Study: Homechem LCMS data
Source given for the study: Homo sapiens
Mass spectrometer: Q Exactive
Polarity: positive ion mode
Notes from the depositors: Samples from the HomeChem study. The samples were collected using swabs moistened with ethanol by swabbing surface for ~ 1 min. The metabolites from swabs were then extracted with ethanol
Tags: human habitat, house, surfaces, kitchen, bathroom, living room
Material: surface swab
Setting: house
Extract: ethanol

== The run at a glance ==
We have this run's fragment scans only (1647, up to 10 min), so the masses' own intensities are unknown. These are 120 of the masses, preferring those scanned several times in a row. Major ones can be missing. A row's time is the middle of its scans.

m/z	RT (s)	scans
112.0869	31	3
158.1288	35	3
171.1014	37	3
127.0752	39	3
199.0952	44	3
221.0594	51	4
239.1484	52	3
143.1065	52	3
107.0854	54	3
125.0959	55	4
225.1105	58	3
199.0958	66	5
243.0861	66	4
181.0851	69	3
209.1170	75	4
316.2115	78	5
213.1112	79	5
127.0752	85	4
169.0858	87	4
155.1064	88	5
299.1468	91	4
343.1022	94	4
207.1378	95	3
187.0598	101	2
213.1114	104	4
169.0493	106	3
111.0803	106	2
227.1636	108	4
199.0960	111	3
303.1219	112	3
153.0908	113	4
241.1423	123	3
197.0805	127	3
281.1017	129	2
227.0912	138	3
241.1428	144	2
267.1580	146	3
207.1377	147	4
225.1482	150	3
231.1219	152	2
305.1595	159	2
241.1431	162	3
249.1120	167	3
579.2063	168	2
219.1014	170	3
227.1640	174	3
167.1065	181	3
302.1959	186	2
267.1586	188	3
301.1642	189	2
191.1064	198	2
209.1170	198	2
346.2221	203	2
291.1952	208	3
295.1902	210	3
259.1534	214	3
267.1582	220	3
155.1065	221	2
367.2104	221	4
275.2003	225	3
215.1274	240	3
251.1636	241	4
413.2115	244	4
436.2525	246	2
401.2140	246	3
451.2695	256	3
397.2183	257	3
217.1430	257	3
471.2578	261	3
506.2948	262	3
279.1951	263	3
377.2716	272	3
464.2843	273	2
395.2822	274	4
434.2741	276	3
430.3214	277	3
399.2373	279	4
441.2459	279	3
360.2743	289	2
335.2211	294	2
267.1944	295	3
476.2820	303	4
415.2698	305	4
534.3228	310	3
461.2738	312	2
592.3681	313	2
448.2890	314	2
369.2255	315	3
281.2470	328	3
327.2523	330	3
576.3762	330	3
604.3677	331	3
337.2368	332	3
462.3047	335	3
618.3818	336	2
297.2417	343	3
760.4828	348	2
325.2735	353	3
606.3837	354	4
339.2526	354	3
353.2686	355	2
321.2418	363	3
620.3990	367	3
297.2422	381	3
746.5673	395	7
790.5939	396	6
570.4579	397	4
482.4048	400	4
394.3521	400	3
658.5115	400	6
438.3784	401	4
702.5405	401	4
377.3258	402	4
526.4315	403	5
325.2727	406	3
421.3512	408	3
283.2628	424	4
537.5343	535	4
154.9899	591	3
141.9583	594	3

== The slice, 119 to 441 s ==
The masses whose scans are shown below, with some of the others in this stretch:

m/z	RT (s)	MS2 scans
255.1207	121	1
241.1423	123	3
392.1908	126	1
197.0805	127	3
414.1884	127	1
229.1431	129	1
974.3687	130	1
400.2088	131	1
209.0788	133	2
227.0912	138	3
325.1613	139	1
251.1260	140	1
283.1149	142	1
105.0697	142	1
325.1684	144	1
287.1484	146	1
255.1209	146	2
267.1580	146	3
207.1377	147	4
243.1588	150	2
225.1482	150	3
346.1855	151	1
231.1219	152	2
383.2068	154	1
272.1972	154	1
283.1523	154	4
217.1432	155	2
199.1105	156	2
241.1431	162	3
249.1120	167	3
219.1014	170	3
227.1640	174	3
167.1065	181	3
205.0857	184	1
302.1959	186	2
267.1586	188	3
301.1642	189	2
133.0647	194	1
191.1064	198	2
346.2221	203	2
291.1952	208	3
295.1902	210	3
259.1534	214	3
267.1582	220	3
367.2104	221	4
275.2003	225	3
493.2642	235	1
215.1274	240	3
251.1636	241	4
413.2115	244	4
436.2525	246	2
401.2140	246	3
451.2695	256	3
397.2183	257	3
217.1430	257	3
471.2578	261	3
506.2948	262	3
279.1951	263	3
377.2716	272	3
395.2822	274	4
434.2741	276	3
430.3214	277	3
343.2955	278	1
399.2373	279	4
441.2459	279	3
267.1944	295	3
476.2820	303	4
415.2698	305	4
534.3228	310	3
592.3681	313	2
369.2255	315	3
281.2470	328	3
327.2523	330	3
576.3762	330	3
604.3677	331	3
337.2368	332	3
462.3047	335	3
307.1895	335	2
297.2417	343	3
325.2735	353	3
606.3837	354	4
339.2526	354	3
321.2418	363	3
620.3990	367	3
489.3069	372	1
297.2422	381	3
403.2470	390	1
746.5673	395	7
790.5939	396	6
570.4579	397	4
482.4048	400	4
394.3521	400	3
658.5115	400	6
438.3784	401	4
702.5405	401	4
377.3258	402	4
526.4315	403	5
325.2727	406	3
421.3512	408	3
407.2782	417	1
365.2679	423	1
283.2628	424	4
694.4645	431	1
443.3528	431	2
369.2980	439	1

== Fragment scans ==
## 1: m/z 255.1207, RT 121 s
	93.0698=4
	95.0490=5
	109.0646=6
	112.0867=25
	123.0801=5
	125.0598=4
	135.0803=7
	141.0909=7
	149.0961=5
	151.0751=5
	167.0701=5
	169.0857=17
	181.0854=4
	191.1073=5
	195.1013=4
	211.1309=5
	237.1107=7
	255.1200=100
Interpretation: Tentative composition C11H20NaO5+. This scan alone may not settle the call. Estimated probability 0.63.
Assigned peaks: 255.1200: precursor; 211.1309: C10H20NaO3+; 195.1013: C11H15O3+; 181.0854: C10H13O3+; 169.0857: C9H13O3+; 167.0701: C9H11O3+; 151.0751: C9H11O2+; 149.0961: C10H13O+; 141.0909: C8H13O2+; 125.0598: C7H9O2+; 109.0646: C7H9O+; 95.0490: C6H7O+; 93.0698: C7H9+

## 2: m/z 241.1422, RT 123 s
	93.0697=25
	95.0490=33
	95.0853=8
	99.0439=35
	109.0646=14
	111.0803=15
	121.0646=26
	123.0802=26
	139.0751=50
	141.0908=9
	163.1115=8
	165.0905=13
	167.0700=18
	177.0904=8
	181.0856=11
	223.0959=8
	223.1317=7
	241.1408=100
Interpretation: Neutral losses: H2O to 223.1317, C6H10O4 to 95.0853. Ranked ion formulas (unconfirmed): C13H21O4+, score 0.85. If right, neutral C13H20O4, [M+H]+. Assuming C13H21O4+: assigned product ions: 223.1317 C13H19O3+, 181.0856 C10H13O3+, 177.0904 C11H13O2+, 167.0700 C9H11O3+, 165.0905 C10H13O2+, 163.1115 C11H15O+, 141.0908 C8H13O2+, 139.0751 C8H11O2+, 121.0646 C8H9O+, 111.0803 C7H11O+, 109.0646 C7H9O+, 99.0439 C5H7O2+, 95.0853 C7H11+, 95.0490 C6H7O+, 93.0697 C7H9+.

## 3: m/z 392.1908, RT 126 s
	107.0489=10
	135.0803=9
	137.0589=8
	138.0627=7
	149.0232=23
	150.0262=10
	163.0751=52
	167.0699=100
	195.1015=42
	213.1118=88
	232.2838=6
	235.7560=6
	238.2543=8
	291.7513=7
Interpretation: Tentatively Dihydrosyringin, COc1cc(CCCO)cc(OC)c1OC1OC(CO)C(O)C(O)C1O or a related isomer (C17H26O9, [M+NH4]+). Estimated probability 0.60. Class: Organooxygen compounds.
Assigned peaks: 213.1118: C11H17O4+; 195.1015: C11H15O3+; 167.0699: C9H11O3+; 163.0751: C10H11O2+; 149.0232: C8H5O3+; 137.0589: C8H9O2+; 107.0489: C7H7O+

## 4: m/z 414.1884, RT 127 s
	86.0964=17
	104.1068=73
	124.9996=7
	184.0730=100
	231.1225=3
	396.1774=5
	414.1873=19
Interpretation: A weak lead: LPC 8:1;O2, C16H32NO9P, [M+H]+. Estimated probability 0.68.
Assigned peaks: 414.1873: precursor; 396.1774: C16H31NO8P+; 184.0730: C5H15NO4P+; 124.9996: C2H6O4P+; 104.1068: C5H14NO+; 86.0964: C5H12N+

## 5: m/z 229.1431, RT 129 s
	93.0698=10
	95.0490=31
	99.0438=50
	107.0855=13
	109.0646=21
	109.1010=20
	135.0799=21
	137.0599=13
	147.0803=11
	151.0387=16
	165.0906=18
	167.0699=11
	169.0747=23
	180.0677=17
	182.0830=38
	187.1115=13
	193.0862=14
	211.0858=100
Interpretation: Ion C12H21O4+, likely [M+H]+ of C12H20O4; structure open. Estimated probability 0.93.
Assigned peaks: 167.0699: C9H11O3+; 165.0906: C10H13O2+; 147.0803: C10H11O+; 109.1010: C8H13+; 109.0646: C7H9O+; 107.0855: C8H11+; 99.0438: C5H7O2+; 95.0490: C6H7O+; 93.0698: C7H9+

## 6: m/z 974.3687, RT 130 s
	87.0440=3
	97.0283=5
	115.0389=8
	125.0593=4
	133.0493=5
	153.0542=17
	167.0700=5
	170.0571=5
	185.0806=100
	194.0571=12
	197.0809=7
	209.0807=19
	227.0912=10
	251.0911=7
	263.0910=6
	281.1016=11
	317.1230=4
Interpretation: Tentative composition C40H64NO26+. Estimated probability 0.67.
Assigned peaks: 317.1230: C14H21O8+; 281.1016: C14H17O6+; 263.0910: C14H15O5+; 251.0911: C13H15O5+; 227.0912: C11H15O5+; 209.0807: C11H13O4+; 197.0809: C10H13O4+; 194.0571: C10H10O4+•; 185.0806: C9H13O4+; 167.0700: C9H11O3+; 153.0542: C8H9O3+; 133.0493: C5H9O4+; 115.0389: C5H7O3+; 97.0283: C5H5O2+

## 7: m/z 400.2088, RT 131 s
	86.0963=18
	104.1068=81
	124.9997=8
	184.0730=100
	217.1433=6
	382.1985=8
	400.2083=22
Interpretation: A weak lead: LPC 8:0;O, C16H34NO8P, [M+H]+. Estimated probability 0.62.
Assigned peaks: 400.2083: precursor; 382.1985: C16H33NO7P+; 217.1433: C11H21O4+; 184.0730: C5H15NO4P+; 124.9997: C2H6O4P+; 104.1068: C5H14NO+; 86.0963: C5H12N+

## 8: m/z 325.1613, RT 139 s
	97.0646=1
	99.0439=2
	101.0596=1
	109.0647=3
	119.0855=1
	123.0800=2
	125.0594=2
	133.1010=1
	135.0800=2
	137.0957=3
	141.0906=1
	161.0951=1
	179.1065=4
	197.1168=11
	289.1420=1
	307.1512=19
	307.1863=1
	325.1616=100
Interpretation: Tentative composition C15H26NaO6+. This scan alone may not settle the call. Estimated probability 0.80.
Assigned peaks: 325.1616: precursor; 307.1512: C15H24NaO5+; 197.1168: C11H17O3+; 179.1065: C11H15O2+; 161.0951: C11H13O+; 141.0906: C8H13O2+; 137.0957: C9H13O+; 133.1010: C10H13+; 125.0594: C7H9O2+; 119.0855: C9H11+; 109.0647: C7H9O+; 101.0596: C5H9O2+; 99.0439: C5H7O2+; 97.0646: C6H9O+

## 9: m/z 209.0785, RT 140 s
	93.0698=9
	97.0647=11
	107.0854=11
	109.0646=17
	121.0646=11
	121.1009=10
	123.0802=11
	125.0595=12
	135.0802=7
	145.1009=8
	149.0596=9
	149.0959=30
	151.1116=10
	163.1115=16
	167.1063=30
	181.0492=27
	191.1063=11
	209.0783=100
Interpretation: Fragments with one fitting formula: 125.0595 C7H9O2+, 109.0646 C7H9O+, 107.0854 C8H11+, 97.0647 C6H9O+, 93.0698 C7H9+.

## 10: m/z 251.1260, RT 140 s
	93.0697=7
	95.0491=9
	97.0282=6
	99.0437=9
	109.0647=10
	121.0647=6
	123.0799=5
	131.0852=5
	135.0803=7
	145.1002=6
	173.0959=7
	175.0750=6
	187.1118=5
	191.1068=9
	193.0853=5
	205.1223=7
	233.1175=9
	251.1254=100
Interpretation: Tentative composition C12H20NaO4+. This scan alone may not settle the call. Estimated probability 0.67.
Assigned peaks: 251.1254: precursor; 191.1068: C12H15O2+; 173.0959: C12H13O+; 145.1002: C11H13+; 131.0852: C10H11+; 121.0647: C8H9O+; 109.0647: C7H9O+; 99.0437: C5H7O2+; 97.0282: C5H5O2+; 95.0491: C6H7O+; 93.0697: C7H9+

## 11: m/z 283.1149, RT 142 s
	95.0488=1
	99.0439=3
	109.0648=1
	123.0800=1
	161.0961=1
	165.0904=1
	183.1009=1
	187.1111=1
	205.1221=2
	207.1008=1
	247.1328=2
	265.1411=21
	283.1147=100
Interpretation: Composition C12H20NaO6+; not identified further. This scan alone may not settle the call.

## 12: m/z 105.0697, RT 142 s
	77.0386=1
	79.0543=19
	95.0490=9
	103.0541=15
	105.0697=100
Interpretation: Composition C8H9+; not identified further.

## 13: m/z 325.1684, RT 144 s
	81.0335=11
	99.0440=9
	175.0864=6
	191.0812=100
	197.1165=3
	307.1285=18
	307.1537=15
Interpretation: Fragments with one fitting formula: 99.0440 C5H7O2+, 81.0335 C5H5O+.

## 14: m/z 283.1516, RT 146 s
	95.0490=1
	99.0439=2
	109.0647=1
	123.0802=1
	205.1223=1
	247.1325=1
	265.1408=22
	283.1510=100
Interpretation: Ion C13H24NaO5+, likely [M+Na]+ of C13H24O5; structure open. Estimated probability 0.81.
Assigned peaks: 283.1510: precursor; 265.1408: C13H22NaO4+; 99.0439: C5H7O2+; 95.0490: C6H7O+

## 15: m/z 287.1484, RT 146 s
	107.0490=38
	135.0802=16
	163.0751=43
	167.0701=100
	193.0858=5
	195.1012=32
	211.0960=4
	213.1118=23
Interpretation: Tentatively COc1cc(CCCO)cc(OC)c1OC(CO)CO (C14H22O6, [M+H]+). Estimated probability 0.68. Class: Benzene and substituted derivatives.
Candidates for C14H22O6 [M+H]+, with the chance of each: 0.68 COc1cc(CCCO)cc(OC)c1OC(CO)CO; 0.32 something else
Assigned peaks: 213.1118: C11H17O4+; 211.0960: C11H15O4+; 195.1012: C11H15O3+; 193.0858: C11H13O3+; 167.0701: C9H11O3+; 107.0490: C7H7O+

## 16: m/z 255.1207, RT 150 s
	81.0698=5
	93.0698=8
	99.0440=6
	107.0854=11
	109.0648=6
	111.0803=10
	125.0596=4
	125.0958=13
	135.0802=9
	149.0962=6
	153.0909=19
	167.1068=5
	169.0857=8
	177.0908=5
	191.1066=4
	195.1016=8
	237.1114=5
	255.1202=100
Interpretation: Fragments with one fitting formula: 125.0596 C7H9O2+, 111.0803 C7H11O+, 107.0854 C8H11+, 99.0440 C5H7O2+, 93.0698 C7H9+, 81.0698 C6H9+. Ranked ion formulas (unconfirmed): C11H20NaO5+, score 0.18.

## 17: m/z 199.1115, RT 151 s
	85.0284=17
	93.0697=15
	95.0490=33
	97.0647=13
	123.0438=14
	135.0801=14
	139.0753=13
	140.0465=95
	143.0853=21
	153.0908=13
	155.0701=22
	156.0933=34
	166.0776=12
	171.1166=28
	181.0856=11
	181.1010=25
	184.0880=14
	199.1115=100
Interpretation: Tentative composition C14H15O+. Estimated probability 0.56.
Assigned peaks: 199.1115: precursor; 184.0880: C13H12O+•; 181.1010: C14H13+; 171.1166: C13H15+; 166.0776: C13H10+•; 156.0933: C12H12+•; 143.0853: C11H11+; 97.0647: C6H9O+; 95.0490: C6H7O+; 93.0697: C7H9+

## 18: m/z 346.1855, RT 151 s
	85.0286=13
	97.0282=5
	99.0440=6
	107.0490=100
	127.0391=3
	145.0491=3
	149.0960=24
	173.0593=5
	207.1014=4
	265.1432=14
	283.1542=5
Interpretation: Tentatively Rhododendrin, CC(CCc1ccc(O)cc1)OC1OC(CO)C(O)C(O)C1O or a related isomer (C16H24O7, [M+NH4]+). Estimated probability 0.67. Class: Fatty Acyls.
Assigned peaks: 283.1542: C15H23O5+; 265.1432: C15H21O4+; 173.0593: C11H9O2+; 149.0960: C10H13O+; 107.0490: C7H7O+; 99.0440: C5H7O2+; 97.0282: C5H5O2+; 85.0286: C4H5O2+

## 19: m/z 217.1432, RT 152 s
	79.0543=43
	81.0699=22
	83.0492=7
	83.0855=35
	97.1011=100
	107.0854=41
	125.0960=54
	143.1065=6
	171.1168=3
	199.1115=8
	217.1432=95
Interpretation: A weak lead: MG 8:0;O, C11H22O5, [M+H-H2O]+. Estimated probability 0.71.
Assigned peaks: 217.1432: precursor; 143.1065: C8H15O2+; 107.0854: C8H11+; 97.1011: C7H13+; 83.0855: C6H11+; 83.0492: C5H7O+; 81.0699: C6H9+; 79.0543: C6H7+

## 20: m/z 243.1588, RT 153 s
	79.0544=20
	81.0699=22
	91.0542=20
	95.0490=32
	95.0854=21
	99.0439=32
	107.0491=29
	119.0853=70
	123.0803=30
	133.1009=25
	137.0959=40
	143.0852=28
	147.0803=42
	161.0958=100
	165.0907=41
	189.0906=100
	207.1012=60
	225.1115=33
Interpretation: Ion C13H23O4+, likely [M+H]+ of C13H22O4; structure open. Estimated probability 0.84.
Assigned peaks: 165.0907: C10H13O2+; 161.0958: C11H13O+; 147.0803: C10H11O+; 143.0852: C11H11+; 137.0959: C9H13O+; 133.1009: C10H13+; 119.0853: C9H11+; 107.0491: C7H7O+; 99.0439: C5H7O2+; 95.0854: C7H11+; 95.0490: C6H7O+; 91.0542: C7H7+; 81.0699: C6H9+; 79.0544: C6H7+

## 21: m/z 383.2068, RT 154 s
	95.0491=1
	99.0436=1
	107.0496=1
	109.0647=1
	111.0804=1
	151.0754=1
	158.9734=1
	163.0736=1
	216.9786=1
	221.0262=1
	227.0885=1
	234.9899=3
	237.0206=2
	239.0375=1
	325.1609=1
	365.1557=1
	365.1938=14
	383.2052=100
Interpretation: Fragments with one fitting formula: 111.0804 C7H11O+, 109.0647 C7H9O+, 107.0496 C7H7O+, 99.0436 C5H7O2+.

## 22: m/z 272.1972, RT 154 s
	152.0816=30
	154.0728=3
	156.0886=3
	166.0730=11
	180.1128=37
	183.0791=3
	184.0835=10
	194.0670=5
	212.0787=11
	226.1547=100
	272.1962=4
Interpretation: Neutral losses: C2H6O to 226.1547.

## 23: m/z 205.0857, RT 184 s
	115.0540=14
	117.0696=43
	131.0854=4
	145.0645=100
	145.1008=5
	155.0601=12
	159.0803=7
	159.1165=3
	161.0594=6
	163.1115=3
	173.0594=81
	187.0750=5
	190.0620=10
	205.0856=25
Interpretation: Level 3: related to the [M+H-H2O]+ ion of Sinapyl alcohol, COc1cc(C=CCO)cc(OC)c1O, with +C (+12.0000 Da). Ion formula C12H13O3+. The link is tentative.
Assigned peaks: 205.0856: precursor; 190.0620: C11H10O3+•; 173.0594: C11H9O2+; 161.0594: C10H9O2+; 145.0645: C10H9O+; 131.0854: C10H11+; 117.0696: C9H9+; 115.0540: C9H7+

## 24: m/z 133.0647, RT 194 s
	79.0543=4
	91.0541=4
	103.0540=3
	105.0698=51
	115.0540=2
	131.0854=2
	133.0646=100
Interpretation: Composition C9H9O+; not identified further. Estimated probability 1.00.
Assigned peaks: 133.0646: precursor; 105.0698: C8H9+; 103.0540: C8H7+; 91.0541: C7H7+; 79.0543: C6H7+

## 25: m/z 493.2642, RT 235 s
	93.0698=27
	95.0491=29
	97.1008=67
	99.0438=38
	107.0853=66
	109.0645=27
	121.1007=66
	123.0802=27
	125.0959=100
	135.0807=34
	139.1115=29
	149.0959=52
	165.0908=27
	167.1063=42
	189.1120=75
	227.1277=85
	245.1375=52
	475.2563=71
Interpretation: Ion C23H41O11+, likely [M+H]+ of C23H40O11; structure open. Estimated probability 0.90.
Assigned peaks: 245.1375: C12H21O5+; 227.1277: C12H19O4+; 189.1120: C9H17O4+; 167.1063: C10H15O2+; 165.0908: C10H13O2+; 149.0959: C10H13O+; 139.1115: C9H15O+; 109.0645: C7H9O+; 107.0853: C8H11+; 99.0438: C5H7O2+; 97.1008: C7H13+; 95.0491: C6H7O+; 93.0698: C7H9+

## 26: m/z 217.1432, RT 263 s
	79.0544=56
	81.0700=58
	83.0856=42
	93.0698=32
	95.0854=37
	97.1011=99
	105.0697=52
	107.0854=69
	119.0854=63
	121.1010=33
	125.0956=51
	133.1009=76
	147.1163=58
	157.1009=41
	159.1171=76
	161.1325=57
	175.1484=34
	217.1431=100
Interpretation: Composition C11H21O4+; not identified further. Estimated probability 0.94.
Assigned peaks: 217.1431: precursor; 133.1009: C10H13+; 119.0854: C9H11+; 107.0854: C8H11+; 105.0697: C8H9+; 97.1011: C7H13+; 95.0854: C7H11+; 93.0698: C7H9+; 83.0856: C6H11+; 81.0700: C6H9+; 79.0544: C6H7+

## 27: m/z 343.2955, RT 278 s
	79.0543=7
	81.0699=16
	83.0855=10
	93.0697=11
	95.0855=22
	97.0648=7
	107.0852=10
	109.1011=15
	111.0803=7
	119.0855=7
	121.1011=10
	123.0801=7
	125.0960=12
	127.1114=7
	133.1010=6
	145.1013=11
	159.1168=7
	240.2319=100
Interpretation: Composition C19H39N2O3+; not identified further. Estimated probability 1.00.
Assigned peaks: 240.2319: C15H30NO+; 159.1168: C12H15+; 145.1013: C11H13+; 133.1010: C10H13+; 127.1114: C8H15O+; 119.0855: C9H11+; 111.0803: C7H11O+; 109.1011: C8H13+; 107.0852: C8H11+; 97.0648: C6H9O+; 95.0855: C7H11+; 93.0697: C7H9+; 83.0855: C6H11+; 81.0699: C6H9+; 79.0543: C6H7+

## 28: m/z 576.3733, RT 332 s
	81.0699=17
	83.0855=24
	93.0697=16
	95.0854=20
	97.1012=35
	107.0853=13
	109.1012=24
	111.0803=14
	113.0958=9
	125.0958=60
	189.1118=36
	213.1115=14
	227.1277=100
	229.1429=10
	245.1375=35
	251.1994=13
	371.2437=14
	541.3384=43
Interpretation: Ion C29H54NO10+, likely [M+NH4]+ of C29H50O10; structure open. Estimated probability 0.90.
Assigned peaks: 541.3384: C29H49O9+; 371.2437: C20H35O6+; 251.1994: C16H27O2+; 245.1375: C12H21O5+; 229.1429: C12H21O4+; 227.1277: C12H19O4+; 213.1115: C11H17O4+; 189.1118: C9H17O4+; 113.0958: C7H13O+; 111.0803: C7H11O+; 109.1012: C8H13+; 107.0853: C8H11+; 97.1012: C7H13+; 95.0854: C7H11+; 93.0697: C7H9+; 83.0855: C6H11+; 81.0699: C6H9+

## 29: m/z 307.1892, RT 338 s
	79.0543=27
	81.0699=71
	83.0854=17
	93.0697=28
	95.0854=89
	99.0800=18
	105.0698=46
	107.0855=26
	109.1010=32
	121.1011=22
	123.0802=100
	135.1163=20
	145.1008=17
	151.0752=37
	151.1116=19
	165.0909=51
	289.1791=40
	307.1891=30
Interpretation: Level 3: related to the [M+H]+ ion of 8-[3-oxo-2-[(E)-pent-2-enyl]cyclopenten-1-yl]octanoic acid, CCC=CCC1=C(CCCCCCCC(=O)O)CCC1=O, with +O -H2 (+13.9793 Da). That gives C18H26O4 ([M+H]+). The scaffold is a hypothesis.
Assigned peaks: 307.1891: precursor; 289.1791: C18H25O3+; 151.0752: C9H11O2+; 145.1008: C11H13+; 135.1163: C10H15+; 109.1010: C8H13+; 107.0855: C8H11+; 105.0698: C8H9+; 95.0854: C7H11+; 93.0697: C7H9+; 81.0699: C6H9+; 79.0543: C6H7+

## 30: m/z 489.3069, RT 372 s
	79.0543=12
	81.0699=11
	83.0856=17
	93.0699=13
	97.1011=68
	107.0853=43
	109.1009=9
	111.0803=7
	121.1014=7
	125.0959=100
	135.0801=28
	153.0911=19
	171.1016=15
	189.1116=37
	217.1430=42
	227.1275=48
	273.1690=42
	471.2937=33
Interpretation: Ion C25H45O9+, likely [M+H]+ of C25H44O9; structure open. Estimated probability 0.94.
Candidates for C25H44O9 [M+H]+, with the chance of each: 0.05 CCCCOC(=O)CCCCCCCC(=O)OC(CO)COC(=O)CCCCCCCC(=O)O; 0.05 CCOC(=O)CCCCCCCC(=O)OCC(O)COC(=O)CCCCCCCC(=O)OCC (in silico); 0.90 something else
Assigned peaks: 471.2937: C25H43O8+; 273.1690: C14H25O5+; 227.1275: C12H19O4+; 217.1430: C11H21O4+; 189.1116: C9H17O4+; 171.1016: C9H15O3+; 153.0911: C9H13O2+; 111.0803: C7H11O+; 109.1009: C8H13+; 107.0853: C8H11+; 97.1011: C7H13+; 93.0699: C7H9+; 83.0856: C6H11+; 81.0699: C6H9+; 79.0543: C6H7+

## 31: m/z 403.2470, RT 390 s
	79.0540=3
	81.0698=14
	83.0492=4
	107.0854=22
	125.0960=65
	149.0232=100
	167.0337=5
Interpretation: Ion C24H35O5+, likely [M+H]+ of C24H34O5; structure open. Estimated probability 0.85. Class: Benzene and substituted derivatives.
Assigned peaks: 167.0337: C8H7O4+; 149.0232: C8H5O3+; 107.0854: C8H11+; 81.0698: C6H9+

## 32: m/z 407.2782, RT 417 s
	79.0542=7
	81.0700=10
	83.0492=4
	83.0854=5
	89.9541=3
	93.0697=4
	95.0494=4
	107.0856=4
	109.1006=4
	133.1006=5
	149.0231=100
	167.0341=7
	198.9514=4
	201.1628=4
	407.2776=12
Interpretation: Composition C24H39O5+; not identified further. Estimated probability 0.96.
Assigned peaks: 407.2776: precursor; 167.0341: C8H7O4+; 149.0231: C8H5O3+; 133.1006: C10H13+; 109.1006: C8H13+; 107.0856: C8H11+; 93.0697: C7H9+; 83.0854: C6H11+; 83.0492: C5H7O+; 81.0700: C6H9+; 79.0542: C6H7+

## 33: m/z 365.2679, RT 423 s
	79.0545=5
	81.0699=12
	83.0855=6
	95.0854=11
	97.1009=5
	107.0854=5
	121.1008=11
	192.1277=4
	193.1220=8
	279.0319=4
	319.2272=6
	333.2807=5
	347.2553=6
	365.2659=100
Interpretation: Composition C22H37O4+; not identified further. Estimated probability 0.96.
Assigned peaks: 365.2659: precursor; 319.2272: C20H31O3+; 193.1220: C12H17O2+; 107.0854: C8H11+; 97.1009: C7H13+; 95.0854: C7H11+; 83.0855: C6H11+; 81.0699: C6H9+; 79.0545: C6H7+

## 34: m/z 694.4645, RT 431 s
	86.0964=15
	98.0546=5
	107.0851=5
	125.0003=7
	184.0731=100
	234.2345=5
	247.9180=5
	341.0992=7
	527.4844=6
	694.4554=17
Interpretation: Lipid PC 27:1;O2 (C35H69NO10P, [M]+); chains and positions are not fixed. Estimated probability 0.90.
Assigned peaks: 341.0992: C12H22O9P+; 184.0731: C5H15NO4P+; 125.0003: C2H6O4P+; 107.0851: C8H11+; 86.0964: C5H12N+

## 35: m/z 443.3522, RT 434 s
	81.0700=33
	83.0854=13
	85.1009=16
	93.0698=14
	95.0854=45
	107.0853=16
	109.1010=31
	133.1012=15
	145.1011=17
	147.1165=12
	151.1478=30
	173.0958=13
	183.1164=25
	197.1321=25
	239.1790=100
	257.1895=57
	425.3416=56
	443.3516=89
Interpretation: Composition C29H47O3+; not identified further. Estimated probability 0.93. Class: Steroids and steroid derivatives.
Assigned peaks: 443.3516: precursor; 425.3416: C29H45O2+; 257.1895: C18H25O+; 239.1790: C18H23+; 197.1321: C15H17+; 183.1164: C14H15+; 173.0958: C12H13O+; 151.1478: C11H19+; 147.1165: C11H15+; 145.1011: C11H13+; 133.1012: C10H13+; 109.1010: C8H13+; 107.0853: C8H11+; 95.0854: C7H11+; 93.0698: C7H9+; 85.1009: C6H13+; 83.0854: C6H11+; 81.0700: C6H9+

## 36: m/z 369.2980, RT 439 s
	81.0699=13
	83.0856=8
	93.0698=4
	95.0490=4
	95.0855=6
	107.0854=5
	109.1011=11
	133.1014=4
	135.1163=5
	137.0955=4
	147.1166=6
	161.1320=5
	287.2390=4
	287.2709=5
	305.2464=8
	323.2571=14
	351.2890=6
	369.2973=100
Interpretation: Composition C22H41O4+; not identified further. Estimated probability 0.97.
Assigned peaks: 369.2973: precursor; 351.2890: C22H39O3+; 323.2571: C20H35O3+; 305.2464: C20H33O2+; 161.1320: C12H17+; 147.1166: C11H15+; 137.0955: C9H13O+; 135.1163: C10H15+; 133.1014: C10H13+; 109.1011: C8H13+; 107.0854: C8H11+; 95.0855: C7H11+; 95.0490: C6H7O+; 93.0698: C7H9+; 83.0856: C6H11+; 81.0699: C6H9+

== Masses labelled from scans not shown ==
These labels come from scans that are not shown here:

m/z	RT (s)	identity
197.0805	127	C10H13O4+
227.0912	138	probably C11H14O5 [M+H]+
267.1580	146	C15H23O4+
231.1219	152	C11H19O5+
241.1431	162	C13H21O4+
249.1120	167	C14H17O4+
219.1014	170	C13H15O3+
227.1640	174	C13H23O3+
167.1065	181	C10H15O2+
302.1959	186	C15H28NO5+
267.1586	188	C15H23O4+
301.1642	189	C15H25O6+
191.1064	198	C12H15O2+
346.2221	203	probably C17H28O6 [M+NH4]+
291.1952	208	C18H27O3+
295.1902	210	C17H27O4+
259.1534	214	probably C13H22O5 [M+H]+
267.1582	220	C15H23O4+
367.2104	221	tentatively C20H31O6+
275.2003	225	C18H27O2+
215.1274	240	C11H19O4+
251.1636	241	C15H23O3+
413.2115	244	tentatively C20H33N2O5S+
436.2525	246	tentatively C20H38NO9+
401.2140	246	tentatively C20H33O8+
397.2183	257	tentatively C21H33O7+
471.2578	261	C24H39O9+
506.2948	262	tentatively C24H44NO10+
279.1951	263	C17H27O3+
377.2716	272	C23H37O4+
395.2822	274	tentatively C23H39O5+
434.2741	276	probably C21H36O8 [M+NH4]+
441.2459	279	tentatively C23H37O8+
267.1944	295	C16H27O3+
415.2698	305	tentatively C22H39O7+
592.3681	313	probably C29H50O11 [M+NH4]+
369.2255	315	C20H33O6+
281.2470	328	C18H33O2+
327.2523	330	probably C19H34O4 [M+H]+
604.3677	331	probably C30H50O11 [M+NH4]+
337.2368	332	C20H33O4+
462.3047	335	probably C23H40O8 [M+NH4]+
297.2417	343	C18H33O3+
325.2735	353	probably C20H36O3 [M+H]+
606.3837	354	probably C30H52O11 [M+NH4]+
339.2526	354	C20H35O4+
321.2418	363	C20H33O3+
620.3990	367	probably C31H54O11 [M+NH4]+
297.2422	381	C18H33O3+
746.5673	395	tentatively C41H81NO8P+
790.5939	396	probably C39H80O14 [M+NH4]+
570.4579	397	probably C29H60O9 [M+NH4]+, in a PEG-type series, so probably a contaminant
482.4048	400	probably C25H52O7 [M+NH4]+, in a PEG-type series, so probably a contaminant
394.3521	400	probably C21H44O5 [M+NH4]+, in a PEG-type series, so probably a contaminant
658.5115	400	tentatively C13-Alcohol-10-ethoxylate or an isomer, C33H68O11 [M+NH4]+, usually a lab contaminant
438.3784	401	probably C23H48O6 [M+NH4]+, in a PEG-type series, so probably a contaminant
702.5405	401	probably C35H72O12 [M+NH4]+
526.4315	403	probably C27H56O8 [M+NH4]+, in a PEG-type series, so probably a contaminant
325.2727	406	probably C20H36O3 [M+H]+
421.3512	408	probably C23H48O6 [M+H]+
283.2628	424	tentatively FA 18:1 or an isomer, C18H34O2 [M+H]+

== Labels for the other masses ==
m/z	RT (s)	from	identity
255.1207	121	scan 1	tentatively C11H20NaO5+
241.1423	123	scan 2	not assigned
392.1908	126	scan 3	tentatively Dihydrosyringin or an isomer, C17H26O9 [M+NH4]+
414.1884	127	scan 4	tentatively LPC 8:1;O2, C16H32NO9P [M+H]+
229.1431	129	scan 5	probably C12H20O4 [M+H]+
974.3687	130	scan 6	tentatively C40H64NO26+
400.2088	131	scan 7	tentatively LPC 8:0;O, C16H34NO8P [M+H]+
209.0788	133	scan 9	not assigned
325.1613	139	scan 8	tentatively C15H26NaO6+
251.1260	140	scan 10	tentatively C12H20NaO4+
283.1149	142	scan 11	probably C12H20NaO6+
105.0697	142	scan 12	probably C8H9+
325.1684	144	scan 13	not assigned
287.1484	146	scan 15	tentatively COc1cc(CCCO)cc(OC)c1OC(CO)CO, C14H22O6 [M+H]+
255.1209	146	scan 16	not assigned
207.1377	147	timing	probably [M+H-2H2O]+ of the molecule that gives 243.1588 (C13H22O4)
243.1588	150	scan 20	probably C13H22O4 [M+H]+
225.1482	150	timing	probably [M+H-H2O]+ of the molecule that gives 243.1588 (C13H22O4)
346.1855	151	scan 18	tentatively Rhododendrin or an isomer, C16H24O7 [M+NH4]+
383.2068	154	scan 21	not assigned
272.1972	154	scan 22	not assigned
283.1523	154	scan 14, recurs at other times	probably C13H24O5 [M+Na]+ (perhaps background, or a peak's tail)
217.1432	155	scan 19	tentatively MG 8:0;O, C11H22O5 [M+H-H2O]+
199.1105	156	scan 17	tentatively C14H15O+
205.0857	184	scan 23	C12H13O3+
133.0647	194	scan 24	C9H9O+
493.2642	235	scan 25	probably C23H40O11 [M+H]+
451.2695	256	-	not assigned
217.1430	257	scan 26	C11H21O4+
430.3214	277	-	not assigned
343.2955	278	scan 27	C19H39N2O3+
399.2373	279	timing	probably [M+H-H2O]+ of the molecule that gives 434.2741 (C21H36O8)
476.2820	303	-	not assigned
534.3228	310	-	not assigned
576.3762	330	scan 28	probably C29H50O10 [M+NH4]+
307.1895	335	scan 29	probably C18H26O4 [M+H]+
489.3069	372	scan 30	probably C25H44O9 [M+H]+
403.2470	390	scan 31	probably C24H34O5 [M+H]+
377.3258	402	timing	probably [M+H]+ of the molecule that gives 394.3521 (C21H44O5), in a PEG-type series, so probably a contaminant
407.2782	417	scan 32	C24H39O5+
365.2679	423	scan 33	C22H37O4+
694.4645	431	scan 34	PC 27:1;O2, C35H69NO10P [M]+
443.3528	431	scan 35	C29H47O3+
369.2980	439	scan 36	C22H41O4+

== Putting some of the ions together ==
- At 150 s, 3 masses probably come from one molecule, C13H22O4: 243.1588 [M+H]+, 225.1482 [M+H-H2O]+ and 207.1377 [M+H-2H2O]+.
- At 276 s, 2 masses probably come from one molecule, C21H36O8: 434.2741 [M+NH4]+ and 399.2373 [M+H-H2O]+.
- At 400 s, 2 masses probably come from one molecule, C21H44O5, in a PEG-type series, so probably a contaminant: 394.3521 [M+NH4]+ and 377.3258 [M+H]+.